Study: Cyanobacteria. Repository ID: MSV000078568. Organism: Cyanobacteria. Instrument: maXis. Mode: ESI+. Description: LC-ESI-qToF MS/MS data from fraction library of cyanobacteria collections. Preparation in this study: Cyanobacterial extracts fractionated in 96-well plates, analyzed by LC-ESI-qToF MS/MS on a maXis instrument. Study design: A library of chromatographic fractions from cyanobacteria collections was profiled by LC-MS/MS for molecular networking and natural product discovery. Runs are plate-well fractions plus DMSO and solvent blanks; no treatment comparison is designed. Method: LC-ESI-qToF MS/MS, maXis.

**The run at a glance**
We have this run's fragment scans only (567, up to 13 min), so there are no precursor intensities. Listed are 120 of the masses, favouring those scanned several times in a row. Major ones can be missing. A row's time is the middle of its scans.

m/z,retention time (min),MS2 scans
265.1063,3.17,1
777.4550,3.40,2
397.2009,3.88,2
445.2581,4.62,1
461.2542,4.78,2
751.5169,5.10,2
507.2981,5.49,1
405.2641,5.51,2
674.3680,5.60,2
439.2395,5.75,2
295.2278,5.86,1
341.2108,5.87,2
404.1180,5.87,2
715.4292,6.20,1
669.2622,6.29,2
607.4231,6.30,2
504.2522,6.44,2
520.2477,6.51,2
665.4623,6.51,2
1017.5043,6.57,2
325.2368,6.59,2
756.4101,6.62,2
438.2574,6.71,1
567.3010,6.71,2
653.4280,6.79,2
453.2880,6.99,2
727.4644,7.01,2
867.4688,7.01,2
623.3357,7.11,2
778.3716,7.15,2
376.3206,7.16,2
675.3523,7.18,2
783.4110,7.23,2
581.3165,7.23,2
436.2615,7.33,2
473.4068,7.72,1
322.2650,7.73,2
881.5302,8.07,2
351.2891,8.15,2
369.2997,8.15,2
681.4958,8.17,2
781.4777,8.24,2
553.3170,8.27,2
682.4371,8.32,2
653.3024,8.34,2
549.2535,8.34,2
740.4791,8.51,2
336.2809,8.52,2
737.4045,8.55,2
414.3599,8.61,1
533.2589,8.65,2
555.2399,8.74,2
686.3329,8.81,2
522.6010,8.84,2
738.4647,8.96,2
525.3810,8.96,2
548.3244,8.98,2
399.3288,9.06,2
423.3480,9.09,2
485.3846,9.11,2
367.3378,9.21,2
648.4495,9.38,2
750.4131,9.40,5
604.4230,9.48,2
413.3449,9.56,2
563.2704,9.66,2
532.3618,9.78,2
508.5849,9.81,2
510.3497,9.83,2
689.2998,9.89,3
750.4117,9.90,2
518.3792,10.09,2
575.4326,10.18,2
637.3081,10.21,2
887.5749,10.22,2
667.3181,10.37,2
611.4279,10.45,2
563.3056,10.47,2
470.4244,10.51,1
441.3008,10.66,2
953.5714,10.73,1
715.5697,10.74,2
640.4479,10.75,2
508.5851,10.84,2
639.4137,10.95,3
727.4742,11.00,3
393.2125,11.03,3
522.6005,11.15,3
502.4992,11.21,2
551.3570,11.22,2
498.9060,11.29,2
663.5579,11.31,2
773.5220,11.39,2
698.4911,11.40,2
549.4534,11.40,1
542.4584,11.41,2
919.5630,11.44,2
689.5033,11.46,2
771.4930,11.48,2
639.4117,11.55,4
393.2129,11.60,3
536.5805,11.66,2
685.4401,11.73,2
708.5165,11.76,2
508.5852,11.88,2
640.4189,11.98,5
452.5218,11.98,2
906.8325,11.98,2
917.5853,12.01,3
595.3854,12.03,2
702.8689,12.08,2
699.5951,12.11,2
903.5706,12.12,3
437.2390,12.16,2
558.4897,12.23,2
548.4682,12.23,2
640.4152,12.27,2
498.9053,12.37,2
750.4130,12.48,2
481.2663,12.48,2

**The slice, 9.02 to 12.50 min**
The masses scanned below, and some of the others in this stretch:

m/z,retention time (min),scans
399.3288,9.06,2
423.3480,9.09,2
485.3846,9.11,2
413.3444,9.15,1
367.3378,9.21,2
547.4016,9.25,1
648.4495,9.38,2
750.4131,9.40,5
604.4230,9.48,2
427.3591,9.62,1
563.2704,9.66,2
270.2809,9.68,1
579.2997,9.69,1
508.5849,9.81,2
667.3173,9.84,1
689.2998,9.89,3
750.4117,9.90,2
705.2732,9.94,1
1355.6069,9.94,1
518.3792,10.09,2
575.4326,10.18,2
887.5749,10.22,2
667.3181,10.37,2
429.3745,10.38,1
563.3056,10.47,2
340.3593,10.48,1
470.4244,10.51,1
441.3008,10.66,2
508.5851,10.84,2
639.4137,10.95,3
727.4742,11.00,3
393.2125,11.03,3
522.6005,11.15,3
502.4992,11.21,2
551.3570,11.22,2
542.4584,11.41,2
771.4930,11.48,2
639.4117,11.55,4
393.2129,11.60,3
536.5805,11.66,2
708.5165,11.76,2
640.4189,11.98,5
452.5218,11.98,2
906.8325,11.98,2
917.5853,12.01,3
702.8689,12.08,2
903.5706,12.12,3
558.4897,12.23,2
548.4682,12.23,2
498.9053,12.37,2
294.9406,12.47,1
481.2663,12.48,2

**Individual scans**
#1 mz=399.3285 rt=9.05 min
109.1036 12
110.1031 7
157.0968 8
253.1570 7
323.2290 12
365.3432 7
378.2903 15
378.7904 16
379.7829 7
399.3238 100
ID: Ion formula probably C27H43O2+. A better scan would help confirm this.

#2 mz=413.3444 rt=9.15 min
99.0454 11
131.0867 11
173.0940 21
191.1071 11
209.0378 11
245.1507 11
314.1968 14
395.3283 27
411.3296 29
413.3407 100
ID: Ion formula probably C28H45O2+.

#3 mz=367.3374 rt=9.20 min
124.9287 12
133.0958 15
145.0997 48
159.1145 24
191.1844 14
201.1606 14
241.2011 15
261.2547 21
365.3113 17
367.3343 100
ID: Ion formula probably C27H43+. A better scan would help confirm this.

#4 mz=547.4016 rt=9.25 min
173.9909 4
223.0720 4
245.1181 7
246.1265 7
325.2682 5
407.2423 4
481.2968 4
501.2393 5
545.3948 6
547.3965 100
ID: Ion formula C33H55O6+; adduct and structure open. A better scan would help confirm this.

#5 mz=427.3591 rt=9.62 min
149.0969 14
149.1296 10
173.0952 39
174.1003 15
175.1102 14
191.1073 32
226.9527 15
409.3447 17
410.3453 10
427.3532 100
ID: Ion formula probably C29H47O2+.

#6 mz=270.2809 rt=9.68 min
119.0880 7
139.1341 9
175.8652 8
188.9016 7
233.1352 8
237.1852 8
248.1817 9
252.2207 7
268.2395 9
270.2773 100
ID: Ion formula probably C17H36NO+. A better scan would help confirm this.

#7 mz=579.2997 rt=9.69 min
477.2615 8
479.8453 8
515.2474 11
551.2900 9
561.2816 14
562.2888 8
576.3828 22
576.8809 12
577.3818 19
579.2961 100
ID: Ion formula probably C35H39N4O4+. A better scan would help confirm this.

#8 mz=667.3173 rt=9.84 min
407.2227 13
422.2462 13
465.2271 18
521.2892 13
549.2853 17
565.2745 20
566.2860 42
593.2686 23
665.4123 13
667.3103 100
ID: Ion formula probably C38H43N4O7+. A better scan would help confirm this.
Ranked candidates for C38H42N4O7 [M+H]+: C=Cc1c(C)c2cc3nc(c4c5nc(cc6[nH]c(cc1[nH]2)c(C)c6CC)C(C)=C5C(=O)OC4(O)C(=O)OCC)C(CCC(=O)OCC)C3C, p=0.28 | COC(=O)CCC1=C(C)C2=NC1=CC1=NC(=Cc3[nH]c(c(=C(C)O)c3C)=CC3=NC(=C2)C(CCC(=O)OC)=C3C)C(C)=C1CCC(=O)OC, p=0.04 | CCOC(=O)CC(O)=c1c(C)c2[nH]c1=CC1=NC(=CC3=NC(=CC4=NC(=C2)C(C)=C4CCC(=O)OC)C(CCC(=O)OC)=C3C)C(C)=C1C, p=0.03 | not listed, p=0.65

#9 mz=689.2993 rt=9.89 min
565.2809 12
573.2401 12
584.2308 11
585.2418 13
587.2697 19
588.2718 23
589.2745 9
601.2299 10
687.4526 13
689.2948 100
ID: C38H42N4NaO7+; most likely C38H42N4O7 as [M+Na]+. No structure assigned. This ion alone may not settle the call.

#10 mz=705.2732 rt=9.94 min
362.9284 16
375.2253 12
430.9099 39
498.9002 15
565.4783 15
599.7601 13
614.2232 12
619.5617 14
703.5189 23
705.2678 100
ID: Comes out with scan 9, and together they fit one molecule, C38H42N4O7, as [M+Na]+ there and [M+K]+ here. That would make the ion C38H42KN4O7+.

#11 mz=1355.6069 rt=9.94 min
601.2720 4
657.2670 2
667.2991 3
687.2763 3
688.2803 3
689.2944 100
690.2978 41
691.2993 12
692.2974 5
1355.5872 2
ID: Comes out with scan 9, and together they fit one molecule, C38H42N4O7, as [M+Na]+ there and [2M+Na]+ here. That would make the ion C76H84N8NaO14+.

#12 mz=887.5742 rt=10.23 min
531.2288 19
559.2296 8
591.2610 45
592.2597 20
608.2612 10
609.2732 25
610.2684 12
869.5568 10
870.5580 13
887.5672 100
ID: Ion formula probably C55H75N4O6+.
Annotated peaks: m/z 559.2296 C34H31N4O4+ | m/z 591.2610 C35H35N4O5+ | m/z 609.2732 C35H37N4O6+ | m/z 869.5568 C55H73N4O5+ | m/z 887.5672 C55H75N4O6+ (precursor)
Ranked candidates for C55H74N4O6 [M+H]+: Bacteriochlorophyll B, CC=C1c2cc3[nH]c4c(c3C)C(=O)C(C(=O)OC)c4c3nc(cc4[nH]c(cc(n2)C1C)c(C(C)=O)c4C)C(C)C3CCC(=O)OCC=C(C)CCCC(C)CCCC(C)CCCC(C)C, p=0.20 | C=Cc1c(C)c2cc3nc(c4c5[nH]c(cc6nc(cc1[nH]2)C(CO)=C6CC)c(C)c5C(O)=C4C(=O)OC)C(CCC(=O)OCC=C(C)CCCC(C)CCCC(C)CCCC(C)C)C3C, p=0.05 | not listed, p=0.75

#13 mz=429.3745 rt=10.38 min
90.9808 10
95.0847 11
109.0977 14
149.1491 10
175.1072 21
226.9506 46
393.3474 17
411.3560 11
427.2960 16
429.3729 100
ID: Ion formula probably C29H49O2+. A better scan would help confirm this.

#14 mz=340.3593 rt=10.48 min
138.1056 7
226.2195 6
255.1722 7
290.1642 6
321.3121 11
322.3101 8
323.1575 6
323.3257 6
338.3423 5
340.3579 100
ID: Ion formula probably C22H46NO+. This spectrum alone may not be enough to confirm it.

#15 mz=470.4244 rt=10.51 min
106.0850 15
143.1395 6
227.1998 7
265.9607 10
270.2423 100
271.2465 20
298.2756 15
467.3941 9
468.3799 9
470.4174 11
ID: Ion formula probably C28H56NO4+.
Annotated peaks: m/z 106.0850 C4H12NO2+ | m/z 227.1998 C14H27O2+ | m/z 270.2423 C16H32NO2+ | m/z 298.2756 C18H36NO2+ | m/z 470.4174 C28H56NO4+ (precursor)

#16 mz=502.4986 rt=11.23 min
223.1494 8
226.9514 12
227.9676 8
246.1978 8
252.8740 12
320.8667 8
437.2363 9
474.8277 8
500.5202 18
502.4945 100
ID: Ion formula probably C32H65NNaO+. This ion alone may not settle the call.

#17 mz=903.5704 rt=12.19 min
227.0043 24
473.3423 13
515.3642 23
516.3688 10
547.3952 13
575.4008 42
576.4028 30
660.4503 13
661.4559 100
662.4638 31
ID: C55H75N4O7+; most likely C55H74N4O7 as [M+H]+. No structure assigned. A better scan would help confirm this.
Ranked candidates for C55H74N4O7 [M+H]+: C=Cc1c(C)c2cc3nc(c4c5nc(cc6[nH]c(cc1[nH]2)c(C)c6CC)C(C)=C5C(=O)OC4(O)C(=O)OC)C(CCC(=O)OCC=C(C)CCCC(C)CCCC(C)CCCC(C)C)C3C, p=0.09 | CCC1=C(C)C2=NC1=CC1=C(C)C3=C(O)C(O)(C(=O)OC)C(=C4NC(=CC5=NC(=C2)C(C(C)=O)=C5C)C(C)C4CCC(=O)OCC=C(C)CCCC(C)CCCC(C)CCCC(C)C)C3=N1, p=0.03 | not listed, p=0.88

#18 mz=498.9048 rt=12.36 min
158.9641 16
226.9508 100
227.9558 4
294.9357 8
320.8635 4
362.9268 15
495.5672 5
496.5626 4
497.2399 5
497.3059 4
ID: Likely salt cluster ion.

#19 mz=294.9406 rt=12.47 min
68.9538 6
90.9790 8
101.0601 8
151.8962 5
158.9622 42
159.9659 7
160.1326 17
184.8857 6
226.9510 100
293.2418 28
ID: Likely salt cluster ion.

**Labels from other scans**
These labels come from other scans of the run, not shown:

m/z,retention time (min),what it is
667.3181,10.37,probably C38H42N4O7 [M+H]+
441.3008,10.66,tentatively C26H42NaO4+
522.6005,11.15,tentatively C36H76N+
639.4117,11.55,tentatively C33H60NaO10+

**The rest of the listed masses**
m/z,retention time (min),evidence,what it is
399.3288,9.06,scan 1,tentatively C27H43O2+
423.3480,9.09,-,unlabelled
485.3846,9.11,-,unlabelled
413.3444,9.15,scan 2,tentatively C28H45O2+
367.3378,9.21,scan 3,tentatively C27H43+
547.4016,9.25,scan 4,probably C33H55O6+
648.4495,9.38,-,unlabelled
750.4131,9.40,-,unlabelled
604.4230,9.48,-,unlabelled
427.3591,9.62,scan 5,tentatively C29H47O2+
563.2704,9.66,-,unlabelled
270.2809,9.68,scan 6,tentatively C17H36NO+
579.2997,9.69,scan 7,tentatively C35H39N4O4+
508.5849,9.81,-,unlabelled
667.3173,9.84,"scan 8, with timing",probably [M+H]+ of the molecule that gives 689.2998 (C38H42N4O7)
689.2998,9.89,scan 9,probably C38H42N4O7 [M+Na]+
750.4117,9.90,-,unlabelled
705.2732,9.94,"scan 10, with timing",probably [M+K]+ of the molecule that gives 689.2998 (C38H42N4O7)
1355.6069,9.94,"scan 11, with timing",probably [2M+Na]+ of the molecule that gives 689.2998 (C38H42N4O7)
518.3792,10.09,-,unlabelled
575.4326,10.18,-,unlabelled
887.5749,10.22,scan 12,tentatively C55H75N4O6+
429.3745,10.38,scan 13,tentatively C29H49O2+
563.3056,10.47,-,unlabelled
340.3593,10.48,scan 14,tentatively C22H46NO+
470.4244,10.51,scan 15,tentatively C28H56NO4+
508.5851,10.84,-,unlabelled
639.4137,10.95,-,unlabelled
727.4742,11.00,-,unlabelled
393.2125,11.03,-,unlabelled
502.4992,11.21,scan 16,tentatively C32H65NNaO+
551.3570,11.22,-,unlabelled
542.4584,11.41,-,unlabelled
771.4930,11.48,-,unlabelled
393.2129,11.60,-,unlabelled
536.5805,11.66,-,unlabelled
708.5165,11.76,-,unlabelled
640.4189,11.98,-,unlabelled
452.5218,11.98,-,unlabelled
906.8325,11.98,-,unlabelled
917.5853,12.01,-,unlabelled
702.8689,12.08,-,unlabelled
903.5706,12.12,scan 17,probably C55H74N4O7 [M+H]+
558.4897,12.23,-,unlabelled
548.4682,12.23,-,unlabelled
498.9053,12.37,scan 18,probably a salt cluster ion
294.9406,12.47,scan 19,probably a salt cluster ion
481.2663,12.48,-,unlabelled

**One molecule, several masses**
- At 9.89 min, 4 masses probably come from one molecule, C38H42N4O7: 689.2998 [M+Na]+, 667.3173 [M+H]+, 705.2732 [M+K]+ and 1355.6069 [2M+Na]+.